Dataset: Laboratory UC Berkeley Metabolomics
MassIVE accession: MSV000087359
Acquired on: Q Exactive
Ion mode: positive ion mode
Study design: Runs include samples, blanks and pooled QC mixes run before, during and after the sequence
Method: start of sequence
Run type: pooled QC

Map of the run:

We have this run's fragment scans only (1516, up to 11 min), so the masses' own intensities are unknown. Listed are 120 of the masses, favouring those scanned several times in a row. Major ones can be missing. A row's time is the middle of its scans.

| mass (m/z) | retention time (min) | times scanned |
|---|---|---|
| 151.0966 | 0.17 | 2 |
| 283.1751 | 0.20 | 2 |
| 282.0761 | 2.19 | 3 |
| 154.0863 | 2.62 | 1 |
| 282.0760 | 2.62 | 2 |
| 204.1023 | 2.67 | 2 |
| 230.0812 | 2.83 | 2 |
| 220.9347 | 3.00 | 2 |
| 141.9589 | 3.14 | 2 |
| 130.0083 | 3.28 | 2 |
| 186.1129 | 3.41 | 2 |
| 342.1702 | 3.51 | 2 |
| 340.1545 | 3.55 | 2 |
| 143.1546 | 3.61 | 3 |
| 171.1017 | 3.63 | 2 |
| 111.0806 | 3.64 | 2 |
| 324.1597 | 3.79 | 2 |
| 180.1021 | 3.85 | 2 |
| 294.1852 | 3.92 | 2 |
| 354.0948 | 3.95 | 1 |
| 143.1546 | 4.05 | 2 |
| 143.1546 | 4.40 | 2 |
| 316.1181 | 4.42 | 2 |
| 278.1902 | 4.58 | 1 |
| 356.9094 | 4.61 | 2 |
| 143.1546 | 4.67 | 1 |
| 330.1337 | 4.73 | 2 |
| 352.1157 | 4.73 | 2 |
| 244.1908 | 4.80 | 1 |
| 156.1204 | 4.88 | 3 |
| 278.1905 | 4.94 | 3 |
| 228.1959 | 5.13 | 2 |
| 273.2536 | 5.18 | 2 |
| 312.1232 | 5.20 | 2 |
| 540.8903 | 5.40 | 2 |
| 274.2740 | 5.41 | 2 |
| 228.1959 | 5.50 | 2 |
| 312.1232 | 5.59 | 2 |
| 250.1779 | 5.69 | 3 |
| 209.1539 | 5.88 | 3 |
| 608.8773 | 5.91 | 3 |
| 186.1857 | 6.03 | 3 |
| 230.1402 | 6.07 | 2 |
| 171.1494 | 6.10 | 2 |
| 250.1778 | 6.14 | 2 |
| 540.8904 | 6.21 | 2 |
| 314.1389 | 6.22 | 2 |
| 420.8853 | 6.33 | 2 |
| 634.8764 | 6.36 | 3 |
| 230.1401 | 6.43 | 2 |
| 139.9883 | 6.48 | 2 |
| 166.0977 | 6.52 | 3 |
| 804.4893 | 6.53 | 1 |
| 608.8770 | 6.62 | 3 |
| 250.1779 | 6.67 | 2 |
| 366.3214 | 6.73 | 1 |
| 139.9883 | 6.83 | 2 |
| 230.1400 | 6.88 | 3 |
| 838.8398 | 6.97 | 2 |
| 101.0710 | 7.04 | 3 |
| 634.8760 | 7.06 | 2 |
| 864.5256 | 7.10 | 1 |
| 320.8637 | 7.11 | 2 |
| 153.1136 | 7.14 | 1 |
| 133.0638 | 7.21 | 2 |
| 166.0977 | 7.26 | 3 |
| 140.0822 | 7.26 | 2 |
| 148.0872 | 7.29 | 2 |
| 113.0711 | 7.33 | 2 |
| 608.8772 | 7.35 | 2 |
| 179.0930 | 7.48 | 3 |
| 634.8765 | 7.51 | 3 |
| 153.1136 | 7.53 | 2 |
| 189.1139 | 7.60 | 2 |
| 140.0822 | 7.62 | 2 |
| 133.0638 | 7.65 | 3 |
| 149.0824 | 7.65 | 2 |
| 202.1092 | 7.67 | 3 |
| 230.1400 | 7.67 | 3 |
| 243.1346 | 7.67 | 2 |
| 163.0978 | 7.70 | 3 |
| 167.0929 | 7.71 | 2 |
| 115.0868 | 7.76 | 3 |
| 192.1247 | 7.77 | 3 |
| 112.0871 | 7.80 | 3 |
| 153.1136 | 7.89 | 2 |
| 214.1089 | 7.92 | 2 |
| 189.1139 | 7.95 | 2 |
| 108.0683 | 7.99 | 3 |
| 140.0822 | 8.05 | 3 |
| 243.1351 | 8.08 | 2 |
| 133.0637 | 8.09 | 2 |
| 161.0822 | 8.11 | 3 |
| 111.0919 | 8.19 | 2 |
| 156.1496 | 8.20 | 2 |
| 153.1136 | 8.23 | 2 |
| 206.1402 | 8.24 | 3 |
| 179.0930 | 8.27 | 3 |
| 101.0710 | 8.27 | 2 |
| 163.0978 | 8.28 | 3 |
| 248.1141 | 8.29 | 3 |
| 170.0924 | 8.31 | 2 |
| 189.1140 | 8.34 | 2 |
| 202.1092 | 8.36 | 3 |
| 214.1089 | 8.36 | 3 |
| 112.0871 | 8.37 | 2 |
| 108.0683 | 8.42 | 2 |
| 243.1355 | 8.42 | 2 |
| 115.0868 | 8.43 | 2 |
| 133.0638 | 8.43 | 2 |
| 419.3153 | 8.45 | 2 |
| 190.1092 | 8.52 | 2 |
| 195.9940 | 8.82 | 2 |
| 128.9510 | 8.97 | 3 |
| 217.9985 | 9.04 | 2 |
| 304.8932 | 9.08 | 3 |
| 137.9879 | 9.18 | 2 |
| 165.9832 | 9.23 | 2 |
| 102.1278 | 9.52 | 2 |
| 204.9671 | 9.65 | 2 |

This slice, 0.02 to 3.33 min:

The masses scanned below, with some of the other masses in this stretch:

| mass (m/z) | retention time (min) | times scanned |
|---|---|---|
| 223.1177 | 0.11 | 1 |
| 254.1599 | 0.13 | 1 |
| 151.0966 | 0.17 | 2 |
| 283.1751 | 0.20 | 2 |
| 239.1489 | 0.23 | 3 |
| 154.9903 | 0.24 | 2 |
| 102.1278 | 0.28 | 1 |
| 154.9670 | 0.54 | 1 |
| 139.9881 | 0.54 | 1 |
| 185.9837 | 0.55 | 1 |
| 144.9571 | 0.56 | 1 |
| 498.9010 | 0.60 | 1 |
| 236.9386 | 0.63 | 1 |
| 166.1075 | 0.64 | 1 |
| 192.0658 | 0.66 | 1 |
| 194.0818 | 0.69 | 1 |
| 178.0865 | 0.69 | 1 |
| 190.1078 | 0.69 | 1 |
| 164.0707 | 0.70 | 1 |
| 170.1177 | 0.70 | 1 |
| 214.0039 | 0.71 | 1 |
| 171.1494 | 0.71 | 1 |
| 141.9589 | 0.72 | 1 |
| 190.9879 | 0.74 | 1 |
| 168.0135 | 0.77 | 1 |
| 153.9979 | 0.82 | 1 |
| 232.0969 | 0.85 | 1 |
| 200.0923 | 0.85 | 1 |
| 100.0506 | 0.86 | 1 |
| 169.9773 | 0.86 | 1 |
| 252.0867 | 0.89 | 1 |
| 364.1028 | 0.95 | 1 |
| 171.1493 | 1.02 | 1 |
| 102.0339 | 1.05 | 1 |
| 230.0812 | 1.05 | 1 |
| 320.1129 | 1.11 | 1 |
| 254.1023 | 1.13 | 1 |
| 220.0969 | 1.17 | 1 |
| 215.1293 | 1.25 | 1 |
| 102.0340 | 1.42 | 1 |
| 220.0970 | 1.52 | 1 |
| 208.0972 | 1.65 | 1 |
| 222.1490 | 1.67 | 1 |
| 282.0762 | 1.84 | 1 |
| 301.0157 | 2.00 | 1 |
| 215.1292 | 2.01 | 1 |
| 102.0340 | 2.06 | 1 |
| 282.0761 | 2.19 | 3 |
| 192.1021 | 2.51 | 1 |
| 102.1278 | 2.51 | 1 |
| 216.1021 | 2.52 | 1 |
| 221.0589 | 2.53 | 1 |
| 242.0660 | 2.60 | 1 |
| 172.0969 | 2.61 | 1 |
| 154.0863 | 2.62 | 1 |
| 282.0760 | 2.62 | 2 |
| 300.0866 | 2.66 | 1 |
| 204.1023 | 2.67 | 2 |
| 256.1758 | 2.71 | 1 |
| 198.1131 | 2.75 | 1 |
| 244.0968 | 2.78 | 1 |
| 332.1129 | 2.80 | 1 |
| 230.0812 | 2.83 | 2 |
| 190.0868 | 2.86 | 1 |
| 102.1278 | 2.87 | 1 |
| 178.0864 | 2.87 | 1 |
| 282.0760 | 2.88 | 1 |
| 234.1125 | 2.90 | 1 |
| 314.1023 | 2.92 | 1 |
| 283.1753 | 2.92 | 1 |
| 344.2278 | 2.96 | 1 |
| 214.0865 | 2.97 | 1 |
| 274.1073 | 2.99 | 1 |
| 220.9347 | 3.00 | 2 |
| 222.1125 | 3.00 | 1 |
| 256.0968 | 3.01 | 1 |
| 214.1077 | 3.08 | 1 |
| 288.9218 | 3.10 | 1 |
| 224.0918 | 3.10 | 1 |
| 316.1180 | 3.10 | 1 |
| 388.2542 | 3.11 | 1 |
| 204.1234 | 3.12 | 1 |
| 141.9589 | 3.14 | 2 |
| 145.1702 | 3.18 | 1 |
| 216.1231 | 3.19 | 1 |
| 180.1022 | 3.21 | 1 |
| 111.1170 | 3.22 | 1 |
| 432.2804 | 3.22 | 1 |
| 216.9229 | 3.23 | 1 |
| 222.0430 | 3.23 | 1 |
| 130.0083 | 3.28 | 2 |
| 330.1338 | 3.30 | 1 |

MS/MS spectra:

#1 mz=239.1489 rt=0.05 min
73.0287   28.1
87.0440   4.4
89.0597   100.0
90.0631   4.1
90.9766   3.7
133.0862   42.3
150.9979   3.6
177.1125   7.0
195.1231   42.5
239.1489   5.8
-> The ion is C10H23O6+. Possibly formed in the source.
Annotated peaks: 239.1489: C10H23O6+ (precursor); 195.1231: C8H19O5+ loss of C2H4O; 177.1125: C8H17O4+ loss of C2H6O2; 133.0862: C6H13O3+; 89.0597: C4H9O2+; 87.0440: C4H7O2+; 73.0287: C3H5O2+

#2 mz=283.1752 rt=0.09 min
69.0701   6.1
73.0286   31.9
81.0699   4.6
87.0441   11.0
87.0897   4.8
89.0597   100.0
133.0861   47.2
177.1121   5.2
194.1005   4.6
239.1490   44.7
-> The ion is C12H27O7+.
Annotated peaks: 239.1490: C10H23O6+ loss of C2H4O; 177.1121: C8H17O4+; 133.0861: C6H13O3+; 89.0597: C4H9O2+; 87.0441: C4H7O2+; 81.0699: C6H9+; 73.0286: C3H5O2+; 69.0701: C5H9+

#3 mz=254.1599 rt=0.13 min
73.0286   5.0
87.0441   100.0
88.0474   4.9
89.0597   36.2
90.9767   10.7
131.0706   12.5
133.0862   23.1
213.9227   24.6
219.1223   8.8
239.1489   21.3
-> C10H24NO6+; most likely C10H20O6 as [M+NH4]+. No structure assigned.
Annotated peaks: 219.1223: C10H19O5+ loss of H2O + NH3; 133.0862: C6H13O3+; 131.0706: C6H11O3+; 89.0597: C4H9O2+; 87.0441: C4H7O2+; 73.0286: C3H5O2+

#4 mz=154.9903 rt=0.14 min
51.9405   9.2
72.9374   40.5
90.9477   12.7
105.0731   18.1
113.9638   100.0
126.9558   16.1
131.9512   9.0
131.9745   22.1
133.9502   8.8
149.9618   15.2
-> Reads as inorganic or metal-containing ion.

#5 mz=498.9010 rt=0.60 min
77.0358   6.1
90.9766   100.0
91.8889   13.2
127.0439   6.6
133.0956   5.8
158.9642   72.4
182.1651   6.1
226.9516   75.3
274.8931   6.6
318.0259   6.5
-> Reads as salt cluster ion.

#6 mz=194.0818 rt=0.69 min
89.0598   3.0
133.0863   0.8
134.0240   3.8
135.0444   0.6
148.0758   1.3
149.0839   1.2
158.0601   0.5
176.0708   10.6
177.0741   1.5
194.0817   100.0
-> C10H12NO3+; most likely C10H11NO3 as [M+H]+. No structure assigned.
Annotated peaks: 194.0817: C10H12NO3+ (precursor); 176.0708: C10H10NO2+ loss of H2O; 158.0601: C10H8NO+ loss of 2 H2O; 149.0839: C9H11NO+•; 148.0758: C9H10NO+ loss of CH2O2; 135.0444: C8H7O2+ loss of C2H5NO; 134.0240: C7H4NO2+ loss of C3H8O; 89.0598: C4H9O2+

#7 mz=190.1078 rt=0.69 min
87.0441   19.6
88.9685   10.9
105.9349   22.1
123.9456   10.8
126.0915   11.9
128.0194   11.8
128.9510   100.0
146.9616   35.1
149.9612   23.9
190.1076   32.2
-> Tentative composition C8H16NO4+. This spectrum alone may not be enough to confirm it. Much of the strong signal is not assigned to this ion.

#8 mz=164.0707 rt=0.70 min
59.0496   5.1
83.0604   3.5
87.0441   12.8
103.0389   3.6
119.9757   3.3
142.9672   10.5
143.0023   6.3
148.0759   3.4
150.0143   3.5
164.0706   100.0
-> The ion is C9H10NO2+.

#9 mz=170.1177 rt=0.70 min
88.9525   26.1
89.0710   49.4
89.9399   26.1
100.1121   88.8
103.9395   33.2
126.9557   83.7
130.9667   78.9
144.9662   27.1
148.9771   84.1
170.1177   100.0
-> Tentative composition C9H16NO2+. Much of the strong signal is not assigned to this ion.

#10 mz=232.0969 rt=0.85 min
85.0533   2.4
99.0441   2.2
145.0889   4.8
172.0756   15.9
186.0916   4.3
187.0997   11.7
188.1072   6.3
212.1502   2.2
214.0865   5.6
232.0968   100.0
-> C13H14NO3+; most likely C13H13NO3 as [M+H]+. No structure assigned.
Ranked candidates for C13H13NO3 [M+H]+: 5-(2,5-dimethylpyrrol-1-yl)-2-hydroxybenzoic acid, Cc1ccc(C)n1-c1ccc(O)c(C(=O)O)c1: 0.26; 3-(2,5-dimethylpyrrol-1-yl)-4-hydroxybenzoic acid, Cc1ccc(C)n1-c1cc(C(=O)O)ccc1O: 0.06; not listed: 0.68
Annotated peaks: 232.0968: C13H14NO3+ (precursor); 214.0865: C13H12NO2+ loss of H2O; 188.1072: C12H14NO+ loss of CO2; 187.0997: C12H13NO+•; 186.0916: C12H12NO+ loss of CH2O2; 172.0756: C11H10NO+ loss of C2H4O2; 145.0889: C10H11N+•; 99.0441: C5H7O2+

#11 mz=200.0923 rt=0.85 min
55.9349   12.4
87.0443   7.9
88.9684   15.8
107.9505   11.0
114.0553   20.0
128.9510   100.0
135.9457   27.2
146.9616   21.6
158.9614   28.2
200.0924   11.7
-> Reads as inorganic or metal-containing ion.

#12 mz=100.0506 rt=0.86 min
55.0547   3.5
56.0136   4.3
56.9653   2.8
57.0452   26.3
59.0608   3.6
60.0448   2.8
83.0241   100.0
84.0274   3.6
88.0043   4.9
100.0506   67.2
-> C3H6N3O+; most likely C3H5N3O as [M+H]+. No structure assigned.
Annotated peaks: 100.0506: C3H6N3O+ (precursor); 83.0241: C3H3N2O+ loss of NH3; 57.0452: C2H5N2+ loss of HNCO; 56.0136: C2H2NO+ loss of CH4N2

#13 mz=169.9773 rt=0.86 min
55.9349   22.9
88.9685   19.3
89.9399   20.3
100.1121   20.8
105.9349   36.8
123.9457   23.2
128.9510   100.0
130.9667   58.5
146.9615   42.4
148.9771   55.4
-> Reads as inorganic or metal-containing ion.

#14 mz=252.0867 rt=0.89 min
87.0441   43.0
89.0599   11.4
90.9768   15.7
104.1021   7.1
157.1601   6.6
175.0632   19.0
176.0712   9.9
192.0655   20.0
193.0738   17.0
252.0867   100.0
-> C12H14NO5+; most likely C12H13NO5 as [M+H]+. No structure assigned.
Ranked candidates for C12H13NO5 [M+H]+: 5,6,7-Trimethoxy-1H-indole-2-carboxylic acid, COc1cc2cc(C(=O)O)[nH]c2c(OC)c1OC: 0.35; 4-[(4-methoxy-4-oxobutanoyl)amino]benzoic acid, COC(=O)CCC(=O)Nc1ccc(C(=O)O)cc1 (in silico): 0.03; not listed: 0.62
Annotated peaks: 252.0867: C12H14NO5+ (precursor); 193.0738: C10H11NO3+•; 192.0655: C10H10NO3+ loss of C2H4O2; 176.0712: C10H10NO2+ loss of C2H4O3; 175.0632: C10H9NO2+•; 89.0599: C4H9O2+; 87.0441: C4H7O2+

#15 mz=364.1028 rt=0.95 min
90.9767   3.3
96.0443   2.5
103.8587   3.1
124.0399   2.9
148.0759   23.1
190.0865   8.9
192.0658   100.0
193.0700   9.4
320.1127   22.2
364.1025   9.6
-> The ion is best explained as C17H18NO8+.
Annotated peaks: 364.1025: C17H18NO8+ (precursor); 320.1127: C16H18NO6+ loss of CO2; 192.0658: C10H10NO3+; 190.0865: C11H12NO2+

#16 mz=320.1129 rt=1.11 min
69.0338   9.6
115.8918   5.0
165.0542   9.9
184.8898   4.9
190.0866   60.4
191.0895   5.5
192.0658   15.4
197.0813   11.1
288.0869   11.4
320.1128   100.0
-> Tentative composition C16H18NO6+.
Annotated peaks: 320.1128: C16H18NO6+ (precursor); 288.0869: C15H14NO5+ loss of CH4O; 197.0813: C10H13O4+; 192.0658: C10H10NO3+; 190.0866: C11H12NO2+; 165.0542: C9H9O3+; 69.0338: C4H5O+

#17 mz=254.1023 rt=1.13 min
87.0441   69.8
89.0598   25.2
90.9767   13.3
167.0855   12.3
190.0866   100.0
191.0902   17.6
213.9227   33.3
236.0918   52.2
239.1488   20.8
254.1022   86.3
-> C12H16NO5+; most likely C12H15NO5 as [M+H]+. No structure assigned.
Annotated peaks: 254.1022: C12H16NO5+ (precursor); 236.0918: C12H14NO4+ loss of H2O; 190.0866: C11H12NO2+ loss of CH2O2 + H2O; 89.0598: C4H9O2+; 87.0441: C4H7O2+

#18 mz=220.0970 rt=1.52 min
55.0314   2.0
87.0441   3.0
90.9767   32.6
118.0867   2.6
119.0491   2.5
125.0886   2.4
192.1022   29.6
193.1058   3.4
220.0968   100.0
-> Tentative composition C12H14NO3+.

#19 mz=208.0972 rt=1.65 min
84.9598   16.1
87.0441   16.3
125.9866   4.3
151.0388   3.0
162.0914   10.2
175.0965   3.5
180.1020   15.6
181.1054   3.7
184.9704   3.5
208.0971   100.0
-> The ion is C11H14NO3+. This scan alone may not settle the call.
Annotated peaks: 208.0971: C11H14NO3+ (precursor); 180.1020: C10H14NO2+ loss of CO; 162.0914: C10H12NO+ loss of CH2O2; 151.0388: C8H7O3+ loss of C3H7N; 87.0441: C4H7O2+

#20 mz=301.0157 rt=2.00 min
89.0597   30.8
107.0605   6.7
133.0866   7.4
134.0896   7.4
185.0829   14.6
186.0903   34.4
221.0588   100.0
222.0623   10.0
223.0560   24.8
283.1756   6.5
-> Losses from the precursor: SO3 to 221.0588. Small ions: 89.0597 C4H9O2+. Possible markers: 89.0597 (polyethylene glycol unit). Ranked ion formulas (unconfirmed): C10H10ClN4O3S+ 0.24. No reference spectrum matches.

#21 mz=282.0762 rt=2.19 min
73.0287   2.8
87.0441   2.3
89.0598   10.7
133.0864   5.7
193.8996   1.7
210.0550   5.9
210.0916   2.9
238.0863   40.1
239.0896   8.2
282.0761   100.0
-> Tentative composition C16H12NO4+.
Annotated peaks: 282.0761: C16H12NO4+ (precursor); 238.0863: C15H12NO2+ loss of CO2; 210.0916: C14H12NO+ loss of C2O3; 210.0550: C13H8NO2+ loss of C3H4O2; 73.0287: C3H5O2+

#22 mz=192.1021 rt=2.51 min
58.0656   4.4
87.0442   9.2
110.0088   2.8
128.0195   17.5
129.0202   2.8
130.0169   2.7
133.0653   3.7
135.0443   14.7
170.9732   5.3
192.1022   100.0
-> Tentative composition C11H14NO2+. This scan alone may not settle the call.

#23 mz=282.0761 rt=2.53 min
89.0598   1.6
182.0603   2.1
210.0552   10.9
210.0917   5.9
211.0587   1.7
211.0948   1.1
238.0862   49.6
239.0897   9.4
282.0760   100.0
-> C16H12NO4+; most likely C16H11NO4 as [M+H]+. No structure assigned.
Annotated peaks: 282.0760: C16H12NO4+ (precursor); 238.0862: C15H12NO2+ loss of CO2; 210.0917: C14H12NO+ loss of C2O3; 210.0552: C13H8NO2+ loss of C3H4O2; 182.0603: C12H8NO+

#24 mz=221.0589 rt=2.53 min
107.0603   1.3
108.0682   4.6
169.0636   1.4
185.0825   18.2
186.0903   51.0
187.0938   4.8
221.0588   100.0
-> C10H10ClN4+; most likely C10H9ClN4 as [M+H]+. No structure assigned.
Ranked candidates for C10H9ClN4 [M+H]+: 4-N-(6-chloropyridazin-3-yl)benzene-1,4-diamine, Nc1ccc(Nc2ccc(Cl)nn2)cc1: 0.29; 4-N-(5-chloropyrimidin-2-yl)benzene-1,4-diamine, Nc1ccc(Nc2ncc(Cl)cn2)cc1: 0.04; Nc1ccc(Nc2nccc(Cl)n2)cc1 (in silico): 0.03; not listed: 0.64
Annotated peaks: 221.0588: C10H10ClN4+ (precursor); 186.0903: C10H10N4+•; 185.0825: C10H9N4+ loss of HCl

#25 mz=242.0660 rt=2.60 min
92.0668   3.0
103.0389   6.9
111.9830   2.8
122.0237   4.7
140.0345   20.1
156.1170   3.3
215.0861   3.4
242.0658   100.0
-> C10H12NO6+; most likely C10H11NO6 as [M+H]+. No structure assigned.
Annotated peaks: 242.0658: C10H12NO6+ (precursor); 140.0345: C6H6NO3+; 122.0237: C6H4NO2+; 103.0389: C4H7O3+

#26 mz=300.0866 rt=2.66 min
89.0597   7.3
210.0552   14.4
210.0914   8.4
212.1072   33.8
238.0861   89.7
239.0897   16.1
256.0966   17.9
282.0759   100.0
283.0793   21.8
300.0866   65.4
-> C16H14NO5+; most likely C16H13NO5 as [M+H]+. No structure assigned.
Annotated peaks: 300.0866: C16H14NO5+ (precursor); 282.0759: C16H12NO4+ loss of H2O; 256.0966: C15H14NO3+ loss of CO2; 238.0861: C15H12NO2+ loss of CH2O3; 212.1072: C14H14NO+ loss of C2O4; 210.0914: C14H12NO+ loss of C2H2O4; 210.0552: C13H8NO2+ loss of C3H6O3

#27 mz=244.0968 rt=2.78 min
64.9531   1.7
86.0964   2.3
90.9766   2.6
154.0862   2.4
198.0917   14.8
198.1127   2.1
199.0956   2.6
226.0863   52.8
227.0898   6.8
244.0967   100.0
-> C14H14NO3+; most likely C14H13NO3 as [M+H]+. No structure assigned.
Ranked candidates for C14H13NO3 [M+H]+: Pyrenoline B, Cc1cc2cc3c(c(O)c2cn1)C(=O)CCC3O: 0.10; O=C1C=C2C=CC(O)CC23c2ccoc2CCN13: 0.05; not listed: 0.85
Annotated peaks: 244.0967: C14H14NO3+ (precursor); 226.0863: C14H12NO2+ loss of H2O; 198.0917: C13H12NO+ loss of CH2O2

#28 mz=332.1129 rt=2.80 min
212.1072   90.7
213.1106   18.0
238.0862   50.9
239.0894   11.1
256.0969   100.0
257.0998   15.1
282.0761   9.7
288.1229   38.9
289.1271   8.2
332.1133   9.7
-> C17H18NO6+; most likely C17H17NO6 as [M+H]+. No structure assigned.
Ranked candidates for C17H17NO6 [M+H]+: COC(=O)c1ccccc1C1C(C(=O)O)=C(C)N=C(C)C1C(=O)O (in silico): 0.14; not listed: 0.86
Annotated peaks: 332.1133: C17H18NO6+ (precursor); 288.1229: C16H18NO4+ loss of CO2; 282.0761: C16H12NO4+; 256.0969: C15H14NO3+ loss of C2H4O3; 238.0862: C15H12NO2+ loss of C2H6O4; 212.1072: C14H14NO+

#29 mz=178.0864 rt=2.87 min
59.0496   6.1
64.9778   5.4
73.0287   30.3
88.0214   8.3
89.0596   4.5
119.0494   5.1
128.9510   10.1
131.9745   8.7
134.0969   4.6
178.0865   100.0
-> C10H12NO2+; most likely C10H11NO2 as [M+H]+. No structure assigned.
Annotated peaks: 178.0865: C10H12NO2+ (precursor); 134.0969: C9H12N+ loss of CO2; 119.0494: C8H7O+ loss of C2H5NO; 73.0287: C3H5O2+; 59.0496: C3H7O+

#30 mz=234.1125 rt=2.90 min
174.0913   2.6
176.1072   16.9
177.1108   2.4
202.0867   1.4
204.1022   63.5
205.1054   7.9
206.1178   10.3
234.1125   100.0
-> C13H16NO3+; most likely C13H15NO3 as [M+H]+. No structure assigned.
Annotated peaks: 234.1125: C13H16NO3+ (precursor); 206.1178: C12H16NO2+ loss of CO; 204.1022: C12H14NO2+ loss of CH2O; 176.1072: C11H14NO+ loss of C2H2O2; 174.0913: C11H12NO+ loss of C2H4O2

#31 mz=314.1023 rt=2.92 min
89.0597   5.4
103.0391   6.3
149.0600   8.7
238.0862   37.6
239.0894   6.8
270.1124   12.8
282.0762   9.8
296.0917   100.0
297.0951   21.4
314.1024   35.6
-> C17H16NO5+; most likely C17H15NO5 as [M+H]+. No structure assigned.
Annotated peaks: 314.1024: C17H16NO5+ (precursor); 296.0917: C17H14NO4+ loss of H2O; 282.0762: C16H12NO4+ loss of CH4O; 270.1124: C16H16NO3+ loss of CO2; 238.0862: C15H12NO2+ loss of C2H4O3; 149.0600: C9H9O2+; 103.0391: C4H7O3+

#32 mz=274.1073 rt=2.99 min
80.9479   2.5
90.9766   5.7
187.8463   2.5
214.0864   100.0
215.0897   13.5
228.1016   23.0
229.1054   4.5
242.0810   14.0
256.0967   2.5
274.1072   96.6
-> C15H16NO4+; most likely C15H15NO4 as [M+H]+. No structure assigned.
Ranked candidates for C15H15NO4 [M+H]+: Pyrenoline A, COC1CC(=O)c2c(cc3cc(C)ncc3c2O)C1O: 0.11; not listed: 0.89
Annotated peaks: 274.1072: C15H16NO4+ (precursor); 242.0810: C14H12NO3+ loss of CH4O; 228.1016: C14H14NO2+ loss of CH2O2; 214.0864: C13H12NO2+ loss of C2H4O2

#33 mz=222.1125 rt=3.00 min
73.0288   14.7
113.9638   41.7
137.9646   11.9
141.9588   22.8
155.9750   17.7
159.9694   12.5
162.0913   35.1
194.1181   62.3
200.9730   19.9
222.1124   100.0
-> Tentative composition C12H16NO3+.

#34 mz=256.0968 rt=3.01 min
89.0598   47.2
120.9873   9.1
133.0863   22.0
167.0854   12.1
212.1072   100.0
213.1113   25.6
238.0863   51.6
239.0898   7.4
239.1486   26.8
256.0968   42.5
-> C15H14NO3+; most likely C15H13NO3 as [M+H]+. No structure assigned.
Annotated peaks: 256.0968: C15H14NO3+ (precursor); 238.0863: C15H12NO2+ loss of H2O; 212.1072: C14H14NO+ loss of CO2; 167.0854: C13H11+ loss of C2H3NO3

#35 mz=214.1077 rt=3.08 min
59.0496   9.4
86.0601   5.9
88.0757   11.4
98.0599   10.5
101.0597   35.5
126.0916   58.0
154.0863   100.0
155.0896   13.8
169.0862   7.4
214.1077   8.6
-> C10H16NO4+; most likely C10H15NO4 as [M+H]+. No structure assigned.
Annotated peaks: 214.1077: C10H16NO4+ (precursor); 169.0862: C9H13O3+ loss of CH3NO; 154.0863: C8H12NO2+ loss of C2H4O2; 126.0916: C7H12NO+ loss of C3H4O3; 101.0597: C5H9O2+; 98.0599: C5H8NO+; 88.0757: C4H10NO+; 86.0601: C4H8NO+; 59.0496: C3H7O+

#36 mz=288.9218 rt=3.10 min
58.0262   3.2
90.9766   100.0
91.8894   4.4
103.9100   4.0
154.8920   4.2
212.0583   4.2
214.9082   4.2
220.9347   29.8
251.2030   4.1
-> Reads as inorganic or metal-containing ion.

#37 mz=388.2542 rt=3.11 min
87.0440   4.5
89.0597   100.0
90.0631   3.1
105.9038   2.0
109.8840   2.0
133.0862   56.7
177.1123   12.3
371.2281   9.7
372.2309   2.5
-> Octaethylene glycol, OCCOCCOCCOCCOCCOCCOCCOCCO; C16H34O9, [M+NH4]+. No standard was run.
Ranked candidates for C16H34O9 [M+NH4]+: Octaethylene glycol, OCCOCCOCCOCCOCCOCCOCCOCCO: 0.90; not listed: 0.10
Annotated peaks: 371.2281: C16H35O9+ loss of NH3; 177.1123: C8H17O4+ (*CCOCCOCCOCCO); 133.0862: C6H13O3+ (*CCOCCOCCO); 89.0597: C4H9O2+ (*CCOCCO); 87.0440: C4H7O2+

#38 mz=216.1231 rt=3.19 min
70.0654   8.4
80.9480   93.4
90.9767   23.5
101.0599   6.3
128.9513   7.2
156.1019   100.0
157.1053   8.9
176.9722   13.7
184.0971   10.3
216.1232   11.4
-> C10H18NO4+; most likely C10H17NO4 as [M+H]+. No structure assigned. Much of the strong signal is not assigned to this ion.

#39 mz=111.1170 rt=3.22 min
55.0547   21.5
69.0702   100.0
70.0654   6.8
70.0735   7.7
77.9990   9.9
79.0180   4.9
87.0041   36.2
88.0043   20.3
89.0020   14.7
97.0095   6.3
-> The ion is C8H15+.
Annotated peaks: 69.0702: C5H9+ loss of C3H6; 55.0547: C4H7+ loss of C4H8

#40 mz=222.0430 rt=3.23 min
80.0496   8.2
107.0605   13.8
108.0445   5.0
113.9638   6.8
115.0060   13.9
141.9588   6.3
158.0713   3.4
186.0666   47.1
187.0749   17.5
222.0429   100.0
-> Tentative composition C10H9ClN3O+.
Annotated peaks: 222.0429: C10H9ClN3O+ (precursor); 187.0749: C10H9N3O+•; 186.0666: C10H8N3O+ loss of HCl; 158.0713: C9H8N3+ loss of CHClO; 115.0060: C4H4ClN2+; 108.0445: C6H6NO+; 107.0605: C6H7N2+; 80.0496: C5H6N+

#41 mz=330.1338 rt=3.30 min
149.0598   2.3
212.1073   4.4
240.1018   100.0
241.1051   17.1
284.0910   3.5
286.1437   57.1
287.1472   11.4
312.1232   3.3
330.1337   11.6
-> C18H20NO5+; most likely C18H19NO5 as [M+H]+. No structure assigned.
Annotated peaks: 330.1337: C18H20NO5+ (precursor); 286.1437: C17H20NO3+ loss of CO2; 240.1018: C15H14NO2+ loss of C3H6O3; 212.1073: C14H14NO+

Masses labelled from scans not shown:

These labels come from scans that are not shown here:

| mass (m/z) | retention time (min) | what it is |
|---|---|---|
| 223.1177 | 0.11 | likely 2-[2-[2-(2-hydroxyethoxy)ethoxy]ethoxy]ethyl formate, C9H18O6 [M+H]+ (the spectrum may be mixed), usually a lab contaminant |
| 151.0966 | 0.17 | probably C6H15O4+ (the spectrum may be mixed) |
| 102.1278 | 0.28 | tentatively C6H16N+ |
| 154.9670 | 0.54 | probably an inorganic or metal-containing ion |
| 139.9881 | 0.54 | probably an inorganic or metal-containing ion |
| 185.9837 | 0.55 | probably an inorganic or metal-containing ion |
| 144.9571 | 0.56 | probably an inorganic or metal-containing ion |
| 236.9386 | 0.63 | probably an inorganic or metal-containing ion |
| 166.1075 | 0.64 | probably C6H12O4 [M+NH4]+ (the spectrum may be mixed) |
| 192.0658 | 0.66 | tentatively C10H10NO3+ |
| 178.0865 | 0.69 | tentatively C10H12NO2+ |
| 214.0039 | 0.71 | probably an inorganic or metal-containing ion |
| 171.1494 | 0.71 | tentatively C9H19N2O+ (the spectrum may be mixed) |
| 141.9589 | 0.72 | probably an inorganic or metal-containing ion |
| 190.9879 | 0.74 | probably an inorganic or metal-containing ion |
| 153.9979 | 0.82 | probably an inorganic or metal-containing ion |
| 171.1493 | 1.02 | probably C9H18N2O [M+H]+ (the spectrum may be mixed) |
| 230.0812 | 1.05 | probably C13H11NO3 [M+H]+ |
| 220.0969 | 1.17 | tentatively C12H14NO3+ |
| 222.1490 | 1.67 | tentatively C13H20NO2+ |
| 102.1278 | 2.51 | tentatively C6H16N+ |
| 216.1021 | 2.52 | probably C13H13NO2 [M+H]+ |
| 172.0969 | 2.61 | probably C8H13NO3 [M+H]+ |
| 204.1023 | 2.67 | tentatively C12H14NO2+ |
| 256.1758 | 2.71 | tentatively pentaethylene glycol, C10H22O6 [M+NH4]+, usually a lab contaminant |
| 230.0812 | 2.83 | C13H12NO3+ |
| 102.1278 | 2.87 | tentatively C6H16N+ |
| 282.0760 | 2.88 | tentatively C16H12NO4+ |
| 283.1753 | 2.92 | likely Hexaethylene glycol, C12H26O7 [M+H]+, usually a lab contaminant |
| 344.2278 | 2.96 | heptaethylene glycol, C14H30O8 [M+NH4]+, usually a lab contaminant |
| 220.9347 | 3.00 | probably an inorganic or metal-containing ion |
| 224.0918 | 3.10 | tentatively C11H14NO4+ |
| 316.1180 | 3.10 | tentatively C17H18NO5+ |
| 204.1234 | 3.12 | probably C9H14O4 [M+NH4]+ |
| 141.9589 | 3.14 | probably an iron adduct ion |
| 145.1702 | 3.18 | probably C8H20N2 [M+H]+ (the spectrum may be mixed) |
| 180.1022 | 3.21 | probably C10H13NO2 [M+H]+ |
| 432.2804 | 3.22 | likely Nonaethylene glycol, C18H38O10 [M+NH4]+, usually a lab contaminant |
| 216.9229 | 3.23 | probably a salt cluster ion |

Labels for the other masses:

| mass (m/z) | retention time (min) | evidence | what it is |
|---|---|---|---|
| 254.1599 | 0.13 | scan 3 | probably C10H20O6 [M+NH4]+ |
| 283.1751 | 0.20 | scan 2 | C12H27O7+ |
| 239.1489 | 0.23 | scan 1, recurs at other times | C10H23O6+ (perhaps background, or a peak's tail) |
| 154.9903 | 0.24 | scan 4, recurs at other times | probably an inorganic or metal-containing ion (perhaps background, or a peak's tail) |
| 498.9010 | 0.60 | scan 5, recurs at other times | probably a salt cluster ion (perhaps background, or a peak's tail) |
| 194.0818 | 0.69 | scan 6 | probably C10H11NO3 [M+H]+ |
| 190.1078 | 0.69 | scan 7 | tentatively C8H16NO4+ (the spectrum may be mixed) |
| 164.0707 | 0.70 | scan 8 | probably C9H10NO2+ |
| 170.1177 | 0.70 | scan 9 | tentatively C9H16NO2+ (the spectrum may be mixed) |
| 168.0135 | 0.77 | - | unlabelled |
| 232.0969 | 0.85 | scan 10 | probably C13H13NO3 [M+H]+ |
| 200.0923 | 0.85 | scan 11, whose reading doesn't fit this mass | unlabelled |
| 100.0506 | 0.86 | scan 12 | probably C3H5N3O [M+H]+ |
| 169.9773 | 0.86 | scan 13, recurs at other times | probably an inorganic or metal-containing ion (perhaps background, or a peak's tail) |
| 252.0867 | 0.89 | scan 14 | probably C12H13NO5 [M+H]+ |
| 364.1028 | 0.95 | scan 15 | C17H18NO8+ |
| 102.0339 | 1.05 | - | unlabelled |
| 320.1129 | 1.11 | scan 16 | tentatively C16H18NO6+ |
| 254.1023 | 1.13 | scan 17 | probably C12H15NO5 [M+H]+ |
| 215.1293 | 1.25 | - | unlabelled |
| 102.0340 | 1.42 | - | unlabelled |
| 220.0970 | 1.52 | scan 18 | tentatively C12H14NO3+ |
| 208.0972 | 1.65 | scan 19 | probably C11H14NO3+ |
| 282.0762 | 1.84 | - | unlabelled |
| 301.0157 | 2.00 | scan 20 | unlabelled |
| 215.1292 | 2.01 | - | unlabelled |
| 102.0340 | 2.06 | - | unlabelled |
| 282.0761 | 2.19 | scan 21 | tentatively C16H12NO4+ |
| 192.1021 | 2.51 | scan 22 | tentatively C11H14NO2+ |
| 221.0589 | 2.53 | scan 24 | probably C10H9ClN4 [M+H]+ |
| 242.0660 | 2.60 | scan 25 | probably C10H11NO6 [M+H]+ |
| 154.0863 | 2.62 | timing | probably [M+H-H2O]+ of the molecule that gives 172.0969 (C8H13NO3) |
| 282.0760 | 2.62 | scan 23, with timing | probably [M+H-H2O]+ of the molecule that gives 300.0866 (C16H13NO5) |
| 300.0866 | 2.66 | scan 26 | probably C16H13NO5 [M+H]+ |
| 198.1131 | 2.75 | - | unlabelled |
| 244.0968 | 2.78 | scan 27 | probably C14H13NO3 [M+H]+ |
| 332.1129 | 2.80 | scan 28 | probably C17H17NO6 [M+H]+ |
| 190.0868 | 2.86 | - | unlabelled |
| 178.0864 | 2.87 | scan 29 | probably C10H11NO2 [M+H]+ |
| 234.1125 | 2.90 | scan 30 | probably C13H15NO3 [M+H]+ |
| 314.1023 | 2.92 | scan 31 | probably C17H15NO5 [M+H]+ |
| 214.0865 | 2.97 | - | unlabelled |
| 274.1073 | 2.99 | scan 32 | probably C15H15NO4 [M+H]+ |
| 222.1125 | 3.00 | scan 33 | tentatively C12H16NO3+ |
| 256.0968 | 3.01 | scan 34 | probably C15H13NO3 [M+H]+ |
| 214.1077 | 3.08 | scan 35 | probably C10H15NO4 [M+H]+ |
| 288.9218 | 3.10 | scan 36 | probably an inorganic or metal-containing ion |
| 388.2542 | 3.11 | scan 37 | Octaethylene glycol, C16H34O9 [M+NH4]+, usually a lab contaminant |
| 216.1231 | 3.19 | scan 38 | probably C10H17NO4 [M+H]+ (the spectrum may be mixed) |
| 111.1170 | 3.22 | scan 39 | C8H15+ |
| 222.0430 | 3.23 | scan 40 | tentatively C10H9ClN3O+ |
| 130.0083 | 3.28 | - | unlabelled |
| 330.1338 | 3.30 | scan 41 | probably C18H19NO5 [M+H]+ |

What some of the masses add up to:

- At 2.61 min, 2 masses probably come from one molecule, C8H13NO3: 172.0969 [M+H]+ and 154.0863 [M+H-H2O]+.
- At 2.66 min, 2 masses probably come from one molecule, C16H13NO5: 300.0866 [M+H]+ and 282.0760 [M+H-H2O]+.